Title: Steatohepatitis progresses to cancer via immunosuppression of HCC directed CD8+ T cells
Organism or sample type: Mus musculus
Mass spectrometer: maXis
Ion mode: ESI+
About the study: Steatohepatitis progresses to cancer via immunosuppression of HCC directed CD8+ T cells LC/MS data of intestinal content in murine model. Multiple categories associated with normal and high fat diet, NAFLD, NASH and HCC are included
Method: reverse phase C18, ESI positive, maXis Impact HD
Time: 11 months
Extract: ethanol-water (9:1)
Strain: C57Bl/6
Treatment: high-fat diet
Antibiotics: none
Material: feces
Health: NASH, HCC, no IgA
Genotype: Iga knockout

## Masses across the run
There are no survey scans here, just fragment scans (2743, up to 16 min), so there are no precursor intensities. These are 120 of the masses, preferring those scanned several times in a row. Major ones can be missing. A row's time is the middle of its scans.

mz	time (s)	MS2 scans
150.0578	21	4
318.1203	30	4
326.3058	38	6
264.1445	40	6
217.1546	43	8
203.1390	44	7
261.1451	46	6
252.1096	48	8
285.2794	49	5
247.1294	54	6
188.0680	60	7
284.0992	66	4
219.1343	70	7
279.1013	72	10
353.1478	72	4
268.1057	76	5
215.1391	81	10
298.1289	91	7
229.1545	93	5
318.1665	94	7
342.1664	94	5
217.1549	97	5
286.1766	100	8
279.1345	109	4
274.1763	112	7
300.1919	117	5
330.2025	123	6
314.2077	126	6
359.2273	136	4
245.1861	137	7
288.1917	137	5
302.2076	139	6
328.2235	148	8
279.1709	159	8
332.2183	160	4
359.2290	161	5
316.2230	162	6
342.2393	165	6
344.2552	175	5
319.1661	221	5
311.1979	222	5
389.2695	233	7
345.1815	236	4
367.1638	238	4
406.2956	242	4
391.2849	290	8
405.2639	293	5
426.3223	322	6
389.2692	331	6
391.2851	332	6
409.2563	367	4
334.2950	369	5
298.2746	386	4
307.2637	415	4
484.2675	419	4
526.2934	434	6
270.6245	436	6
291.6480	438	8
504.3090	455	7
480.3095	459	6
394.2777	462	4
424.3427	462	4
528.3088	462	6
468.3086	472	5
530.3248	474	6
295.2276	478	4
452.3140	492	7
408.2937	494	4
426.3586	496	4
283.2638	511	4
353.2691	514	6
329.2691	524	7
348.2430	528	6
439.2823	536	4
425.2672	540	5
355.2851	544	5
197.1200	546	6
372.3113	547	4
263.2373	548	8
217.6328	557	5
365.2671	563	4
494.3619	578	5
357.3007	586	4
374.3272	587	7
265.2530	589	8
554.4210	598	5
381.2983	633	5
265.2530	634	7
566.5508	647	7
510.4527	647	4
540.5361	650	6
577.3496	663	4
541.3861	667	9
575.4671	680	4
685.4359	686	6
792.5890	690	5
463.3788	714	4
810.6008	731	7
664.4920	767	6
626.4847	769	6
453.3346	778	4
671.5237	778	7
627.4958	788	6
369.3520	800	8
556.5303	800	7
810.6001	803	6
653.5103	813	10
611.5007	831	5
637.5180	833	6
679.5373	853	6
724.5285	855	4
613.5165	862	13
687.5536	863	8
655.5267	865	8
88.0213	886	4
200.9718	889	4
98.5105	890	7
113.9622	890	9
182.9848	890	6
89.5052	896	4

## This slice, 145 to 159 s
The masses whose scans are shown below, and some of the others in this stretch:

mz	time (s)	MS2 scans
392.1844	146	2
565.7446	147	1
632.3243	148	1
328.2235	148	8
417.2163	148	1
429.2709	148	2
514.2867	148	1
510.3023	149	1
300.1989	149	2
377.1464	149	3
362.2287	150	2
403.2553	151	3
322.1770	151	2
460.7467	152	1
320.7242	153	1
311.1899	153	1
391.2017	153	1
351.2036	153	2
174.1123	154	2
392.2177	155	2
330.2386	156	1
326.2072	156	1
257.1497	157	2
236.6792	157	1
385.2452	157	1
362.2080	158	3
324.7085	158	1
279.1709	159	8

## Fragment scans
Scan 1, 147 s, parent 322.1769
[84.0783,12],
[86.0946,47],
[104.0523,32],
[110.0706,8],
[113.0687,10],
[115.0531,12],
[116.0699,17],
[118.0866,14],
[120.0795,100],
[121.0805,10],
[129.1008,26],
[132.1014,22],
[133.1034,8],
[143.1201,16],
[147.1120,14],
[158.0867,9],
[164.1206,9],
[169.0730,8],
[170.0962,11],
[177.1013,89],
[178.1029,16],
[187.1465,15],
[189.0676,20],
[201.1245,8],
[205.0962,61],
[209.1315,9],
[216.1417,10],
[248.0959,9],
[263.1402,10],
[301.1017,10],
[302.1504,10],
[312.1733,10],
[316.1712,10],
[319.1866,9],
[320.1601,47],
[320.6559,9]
Ion C16H24N3O4+, likely [M+H]+ of C16H23N3O4; structure open. A better scan would help confirm this. (p = 0.77).
Annotated peaks: 205.0962 C11H13N2O2+; 177.1013 C10H13N2O+; 170.0962 C12H12N+; 147.1120 C6H15N2O2+; 132.1014 C6H14NO2+; 120.0795 C8H10N+; 118.0866 C5H12NO2+; 116.0699 C5H10NO2+; 115.0531 C9H7+; 110.0706 C5H8N3+

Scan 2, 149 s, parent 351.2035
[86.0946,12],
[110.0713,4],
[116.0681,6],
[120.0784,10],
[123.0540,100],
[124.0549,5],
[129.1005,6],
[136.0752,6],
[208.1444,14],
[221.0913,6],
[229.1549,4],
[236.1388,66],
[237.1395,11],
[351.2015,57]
Ion C17H27N4O4+, likely [M+H]+ of C17H26N4O4; structure open. A better scan would help confirm this. (p = 0.74).
Annotated peaks: 351.2015 C17H27N4O4+ (precursor); 236.1388 C12H18N3O2+; 229.1549 C11H21N2O3+; 221.0913 C11H13N2O3+; 208.1444 C11H18N3O+; 136.0752 C8H10NO+; 123.0540 C6H7N2O+; 110.0713 C5H8N3+

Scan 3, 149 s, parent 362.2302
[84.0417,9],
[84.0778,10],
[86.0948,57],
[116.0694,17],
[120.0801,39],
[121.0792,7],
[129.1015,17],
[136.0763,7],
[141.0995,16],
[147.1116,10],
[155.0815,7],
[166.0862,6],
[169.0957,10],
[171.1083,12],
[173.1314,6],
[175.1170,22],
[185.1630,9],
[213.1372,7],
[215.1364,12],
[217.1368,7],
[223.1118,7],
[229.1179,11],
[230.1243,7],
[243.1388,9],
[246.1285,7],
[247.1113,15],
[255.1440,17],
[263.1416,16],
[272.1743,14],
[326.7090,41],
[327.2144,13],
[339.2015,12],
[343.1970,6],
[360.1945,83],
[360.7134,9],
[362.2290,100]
Fragments with one fitting formula: 173.1314 C13H17+, 166.0862 C9H12NO2+, 155.0815 C7H11N2O2+, 147.1116 C6H15N2O2+, 120.0801 C8H10N+. Often a marker: 120.0801 (phenylalanine immonium); isomers are possible.

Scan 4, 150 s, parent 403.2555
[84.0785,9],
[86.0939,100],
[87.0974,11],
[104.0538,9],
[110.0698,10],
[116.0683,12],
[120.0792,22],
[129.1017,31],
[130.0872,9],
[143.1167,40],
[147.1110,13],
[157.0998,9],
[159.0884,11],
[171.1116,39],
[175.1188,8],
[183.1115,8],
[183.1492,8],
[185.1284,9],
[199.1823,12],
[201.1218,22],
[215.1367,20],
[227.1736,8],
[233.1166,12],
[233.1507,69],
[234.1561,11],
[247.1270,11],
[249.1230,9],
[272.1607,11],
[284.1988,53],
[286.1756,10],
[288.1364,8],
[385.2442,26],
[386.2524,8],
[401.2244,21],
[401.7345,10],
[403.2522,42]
Ion C18H35N4O6+, likely [M+H]+ of C18H34N4O6; structure open.

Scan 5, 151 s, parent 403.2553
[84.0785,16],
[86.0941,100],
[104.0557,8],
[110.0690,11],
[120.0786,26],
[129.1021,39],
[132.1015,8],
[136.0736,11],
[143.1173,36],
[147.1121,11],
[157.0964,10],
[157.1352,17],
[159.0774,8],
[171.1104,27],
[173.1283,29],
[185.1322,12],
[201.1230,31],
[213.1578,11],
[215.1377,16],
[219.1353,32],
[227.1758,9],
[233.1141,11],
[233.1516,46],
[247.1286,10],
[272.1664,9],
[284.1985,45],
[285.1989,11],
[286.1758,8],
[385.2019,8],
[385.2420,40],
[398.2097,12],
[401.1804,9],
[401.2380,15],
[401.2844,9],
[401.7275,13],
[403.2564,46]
Ion C18H35N4O6+, likely [M+H]+ of C18H34N4O6; structure open. (p = 0.94).
Annotated peaks: 403.2564 C18H35N4O6+ (precursor); 385.2420 C18H33N4O5+ loss of H2O; 286.1758 C13H24N3O4+; 247.1286 C10H19N2O5+; 227.1758 C12H23N2O2+; 219.1353 C12H17N3O+•; 215.1377 C10H19N2O3+; 201.1230 C9H17N2O3+; 185.1322 C14H17+; 173.1283 C8H17N2O2+; 157.0964 C7H13N2O2+; 147.1121 C6H15N2O2+; 143.1173 C7H15N2O+; 132.1015 C6H14NO2+; 129.1021 C6H13N2O+

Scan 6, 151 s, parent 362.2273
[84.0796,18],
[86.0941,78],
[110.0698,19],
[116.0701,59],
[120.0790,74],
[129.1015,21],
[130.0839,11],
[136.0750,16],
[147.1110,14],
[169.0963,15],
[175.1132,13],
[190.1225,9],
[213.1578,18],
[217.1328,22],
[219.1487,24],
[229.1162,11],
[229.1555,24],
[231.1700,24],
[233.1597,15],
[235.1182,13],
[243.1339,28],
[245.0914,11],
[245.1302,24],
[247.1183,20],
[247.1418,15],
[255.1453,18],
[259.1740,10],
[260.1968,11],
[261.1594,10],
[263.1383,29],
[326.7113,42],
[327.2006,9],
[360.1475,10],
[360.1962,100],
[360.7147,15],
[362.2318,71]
Fragments with one fitting formula: 116.0701 C5H10NO2+.

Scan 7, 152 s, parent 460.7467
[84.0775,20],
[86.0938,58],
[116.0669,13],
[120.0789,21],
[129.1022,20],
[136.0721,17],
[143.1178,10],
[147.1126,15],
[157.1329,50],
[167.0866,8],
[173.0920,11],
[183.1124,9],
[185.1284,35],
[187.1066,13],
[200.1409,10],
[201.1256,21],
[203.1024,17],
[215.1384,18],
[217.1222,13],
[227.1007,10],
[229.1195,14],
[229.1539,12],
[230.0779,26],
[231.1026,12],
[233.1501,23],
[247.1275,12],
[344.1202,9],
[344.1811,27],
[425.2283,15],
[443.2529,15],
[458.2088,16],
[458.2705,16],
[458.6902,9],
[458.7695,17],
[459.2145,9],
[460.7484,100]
Fragments with one fitting formula: 157.1329 C8H17N2O+, 147.1126 C6H15N2O2+, 143.1178 C7H15N2O+, 129.1022 C6H13N2O+.

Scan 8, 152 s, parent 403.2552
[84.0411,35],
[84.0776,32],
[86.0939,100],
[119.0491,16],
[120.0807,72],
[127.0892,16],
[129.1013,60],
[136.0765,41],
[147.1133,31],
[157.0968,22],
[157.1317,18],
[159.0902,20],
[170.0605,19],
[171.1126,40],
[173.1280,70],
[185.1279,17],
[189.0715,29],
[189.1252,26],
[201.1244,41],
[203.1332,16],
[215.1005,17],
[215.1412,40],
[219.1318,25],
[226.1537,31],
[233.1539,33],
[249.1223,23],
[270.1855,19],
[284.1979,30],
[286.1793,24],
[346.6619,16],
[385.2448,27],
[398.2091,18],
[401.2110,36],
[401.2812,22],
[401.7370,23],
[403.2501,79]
Fragments with one fitting formula: 173.1280 C8H17N2O2+, 171.1126 C8H15N2O2+, 157.0968 C7H13N2O2+, 120.0807 C8H10N+. Often a marker: 120.0807 (phenylalanine immonium); isomers are possible.

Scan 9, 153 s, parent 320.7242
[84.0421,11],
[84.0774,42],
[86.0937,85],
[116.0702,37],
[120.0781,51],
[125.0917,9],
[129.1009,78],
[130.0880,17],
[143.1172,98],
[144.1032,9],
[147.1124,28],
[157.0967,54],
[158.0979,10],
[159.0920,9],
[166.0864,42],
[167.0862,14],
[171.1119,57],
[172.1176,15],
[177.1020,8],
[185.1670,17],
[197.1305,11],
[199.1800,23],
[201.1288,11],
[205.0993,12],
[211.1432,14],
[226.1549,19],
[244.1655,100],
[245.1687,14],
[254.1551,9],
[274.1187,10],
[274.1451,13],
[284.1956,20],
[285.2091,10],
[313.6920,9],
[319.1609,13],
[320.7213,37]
Fragments with one fitting formula: 116.0702 C5H10NO2+.

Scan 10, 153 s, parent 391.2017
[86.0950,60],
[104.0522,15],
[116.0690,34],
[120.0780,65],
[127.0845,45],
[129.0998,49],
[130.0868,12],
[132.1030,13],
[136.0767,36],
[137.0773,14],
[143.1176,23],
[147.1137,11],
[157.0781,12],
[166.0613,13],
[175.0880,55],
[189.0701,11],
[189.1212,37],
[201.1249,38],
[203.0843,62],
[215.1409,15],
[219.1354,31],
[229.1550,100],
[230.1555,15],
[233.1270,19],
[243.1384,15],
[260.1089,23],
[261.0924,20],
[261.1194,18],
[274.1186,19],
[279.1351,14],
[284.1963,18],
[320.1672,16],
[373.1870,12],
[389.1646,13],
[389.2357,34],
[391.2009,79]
Ion C16H31N4O5S+, likely [M+H]+ of C16H30N4O5S; structure open. (p = 0.76).
Possible structures for C16H30N4O5S [M+H]+ (probability): CCC(C)C(NC(=O)CNC(=O)C(CCSC)NC(=O)C(C)N)C(=O)O (in silico): 6%; CCC(C)C(NC(=O)CNC(=O)C(CCSC)NC(=O)CCN)C(=O)O: 6%; not listed: 88%
Annotated peaks: 391.2009 C16H31N4O5S+ (precursor); 284.1963 C14H26N3O3+; 261.1194 C9H17N4O5+; 260.1089 C15H18NOS+; 233.1270 C13H17N2O2+; 229.1550 C11H21N2O3+; 215.1409 C13H17N3+•; 201.1249 C12H15N3+•; 166.0613 C7H8N3O2+; 157.0781 C7H13N2S+; 143.1176 C7H15N2O+; 130.0868 C6H12NO2+; 104.0522 C4H10NS+

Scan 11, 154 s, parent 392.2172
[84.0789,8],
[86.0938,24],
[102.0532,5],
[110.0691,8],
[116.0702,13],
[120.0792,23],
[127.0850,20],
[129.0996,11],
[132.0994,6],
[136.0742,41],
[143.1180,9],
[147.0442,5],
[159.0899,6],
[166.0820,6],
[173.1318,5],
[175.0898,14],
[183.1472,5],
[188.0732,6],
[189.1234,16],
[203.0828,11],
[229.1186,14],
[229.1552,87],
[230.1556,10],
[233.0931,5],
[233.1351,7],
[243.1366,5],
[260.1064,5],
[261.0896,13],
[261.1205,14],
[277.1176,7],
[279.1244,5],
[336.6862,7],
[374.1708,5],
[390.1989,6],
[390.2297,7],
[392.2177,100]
Composition C20H30N3O5+; not identified further. A better scan would help confirm this.

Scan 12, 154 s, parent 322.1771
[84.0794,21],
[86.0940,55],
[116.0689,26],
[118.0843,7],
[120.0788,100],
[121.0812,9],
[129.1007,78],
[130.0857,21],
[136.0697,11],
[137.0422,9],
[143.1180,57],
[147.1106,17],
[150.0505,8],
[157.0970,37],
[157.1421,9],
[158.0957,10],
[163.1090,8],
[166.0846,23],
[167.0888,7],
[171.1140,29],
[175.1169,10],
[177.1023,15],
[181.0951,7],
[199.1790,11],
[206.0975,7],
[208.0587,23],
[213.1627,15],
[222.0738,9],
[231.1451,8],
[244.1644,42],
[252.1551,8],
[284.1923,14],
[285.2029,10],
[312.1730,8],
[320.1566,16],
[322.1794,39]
Composition C16H24N3O4+; not identified further. A better scan would help confirm this.

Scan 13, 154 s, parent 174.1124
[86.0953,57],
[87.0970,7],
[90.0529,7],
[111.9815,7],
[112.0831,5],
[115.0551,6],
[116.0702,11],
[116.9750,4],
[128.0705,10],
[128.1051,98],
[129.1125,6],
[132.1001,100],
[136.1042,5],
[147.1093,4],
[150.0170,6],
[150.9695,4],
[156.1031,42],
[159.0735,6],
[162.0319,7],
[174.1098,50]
Composition C8H16NO3+; not identified further. A better scan would help confirm this.

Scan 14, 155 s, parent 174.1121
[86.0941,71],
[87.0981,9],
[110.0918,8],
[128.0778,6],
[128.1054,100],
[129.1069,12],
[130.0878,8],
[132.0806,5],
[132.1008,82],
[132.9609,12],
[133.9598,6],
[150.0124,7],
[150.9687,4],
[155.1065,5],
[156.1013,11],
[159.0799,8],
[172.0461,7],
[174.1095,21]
Composition C8H16NO3+; not identified further. A better scan would help confirm this.

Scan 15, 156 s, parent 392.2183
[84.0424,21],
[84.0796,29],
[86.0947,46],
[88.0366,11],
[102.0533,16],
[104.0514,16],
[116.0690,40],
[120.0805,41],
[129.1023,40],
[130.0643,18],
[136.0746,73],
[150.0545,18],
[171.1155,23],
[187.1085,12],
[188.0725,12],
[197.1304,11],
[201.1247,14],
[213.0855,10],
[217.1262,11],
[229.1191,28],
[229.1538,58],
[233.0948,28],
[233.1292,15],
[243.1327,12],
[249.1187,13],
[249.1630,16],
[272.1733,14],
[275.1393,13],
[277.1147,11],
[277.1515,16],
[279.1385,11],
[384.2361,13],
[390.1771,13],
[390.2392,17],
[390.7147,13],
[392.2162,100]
Ion formula probably C20H30N3O5+. (p = 0.55).
Possible structures for C20H29N3O5 [M+H]+ (probability): Leu-Tyr-Pro, CC(C)CC(N)C(=O)NC(Cc1ccc(O)cc1)C(=O)N1CCCC1C(=O)O: 15%; Ile-Tyr-Pro, CCC(C)C(N)C(=O)NC(Cc1ccc(O)cc1)C(=O)N1CCCC1C(=O)O: 10%; Tyr-Leu-Pro, CC(C)CC(NC(=O)C(N)Cc1ccc(O)cc1)C(=O)N1CCCC1C(=O)O: 9%; Tyr-Ile-Pro, CCC(C)C(NC(=O)C(N)Cc1ccc(O)cc1)C(=O)N1CCCC1C(=O)O: 4%; not listed: 62%
Annotated peaks: 392.2162 C20H30N3O5+ (precursor); 279.1385 C19H19O2+; 275.1393 C15H19N2O3+; 249.1630 C19H21+; 243.1327 C11H19N2O4+; 233.0948 C17H13O+; 229.1538 C11H21N2O3+; 213.0855 C9H13N2O4+; 201.1247 C12H15N3+•; 171.1155 C13H15+; 150.0545 C8H8NO2+; 136.0746 C8H10NO+; 130.0643 C9H8N+; 129.1023 C6H13N2O+; 120.0805 C8H10N+; 84.0796 C5H10N+

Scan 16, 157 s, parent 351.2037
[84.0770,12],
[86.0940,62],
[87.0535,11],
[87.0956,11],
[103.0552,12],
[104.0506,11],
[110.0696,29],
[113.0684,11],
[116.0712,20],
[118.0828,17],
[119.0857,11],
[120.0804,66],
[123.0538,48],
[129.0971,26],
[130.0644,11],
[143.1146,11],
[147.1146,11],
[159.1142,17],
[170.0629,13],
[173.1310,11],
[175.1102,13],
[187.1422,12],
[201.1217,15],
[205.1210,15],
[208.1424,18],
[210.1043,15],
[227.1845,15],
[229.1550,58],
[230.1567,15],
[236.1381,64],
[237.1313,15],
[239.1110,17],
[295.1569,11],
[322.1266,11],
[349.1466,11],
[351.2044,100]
Fragments with one fitting formula: 130.0644 C9H8N+, 120.0804 C8H10N+, 119.0857 C9H11+. Often a marker: 130.0644 (indole methylene), 120.0804 (phenylalanine immonium); isomers are possible.

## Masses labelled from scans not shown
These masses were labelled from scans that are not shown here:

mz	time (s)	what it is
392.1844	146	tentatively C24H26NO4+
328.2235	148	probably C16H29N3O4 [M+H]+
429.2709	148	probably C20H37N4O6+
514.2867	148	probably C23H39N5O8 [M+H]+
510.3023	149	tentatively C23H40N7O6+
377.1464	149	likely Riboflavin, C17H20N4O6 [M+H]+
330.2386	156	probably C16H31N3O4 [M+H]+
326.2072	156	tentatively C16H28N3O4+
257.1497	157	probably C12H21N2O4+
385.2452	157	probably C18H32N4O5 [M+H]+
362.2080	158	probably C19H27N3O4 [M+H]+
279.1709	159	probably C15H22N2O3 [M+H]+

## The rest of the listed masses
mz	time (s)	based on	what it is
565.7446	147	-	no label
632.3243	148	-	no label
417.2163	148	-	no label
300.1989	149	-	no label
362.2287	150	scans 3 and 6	no label
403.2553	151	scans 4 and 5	probably C18H34N4O6 [M+H]+
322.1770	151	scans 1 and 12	probably C16H23N3O4 [M+H]+
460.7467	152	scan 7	no label
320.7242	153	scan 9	no label
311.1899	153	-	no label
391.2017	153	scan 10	probably C16H30N4O5S [M+H]+
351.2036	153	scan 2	probably C17H26N4O4 [M+H]+
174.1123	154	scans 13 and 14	probably C8H16NO3+
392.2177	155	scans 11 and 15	probably C20H30N3O5+
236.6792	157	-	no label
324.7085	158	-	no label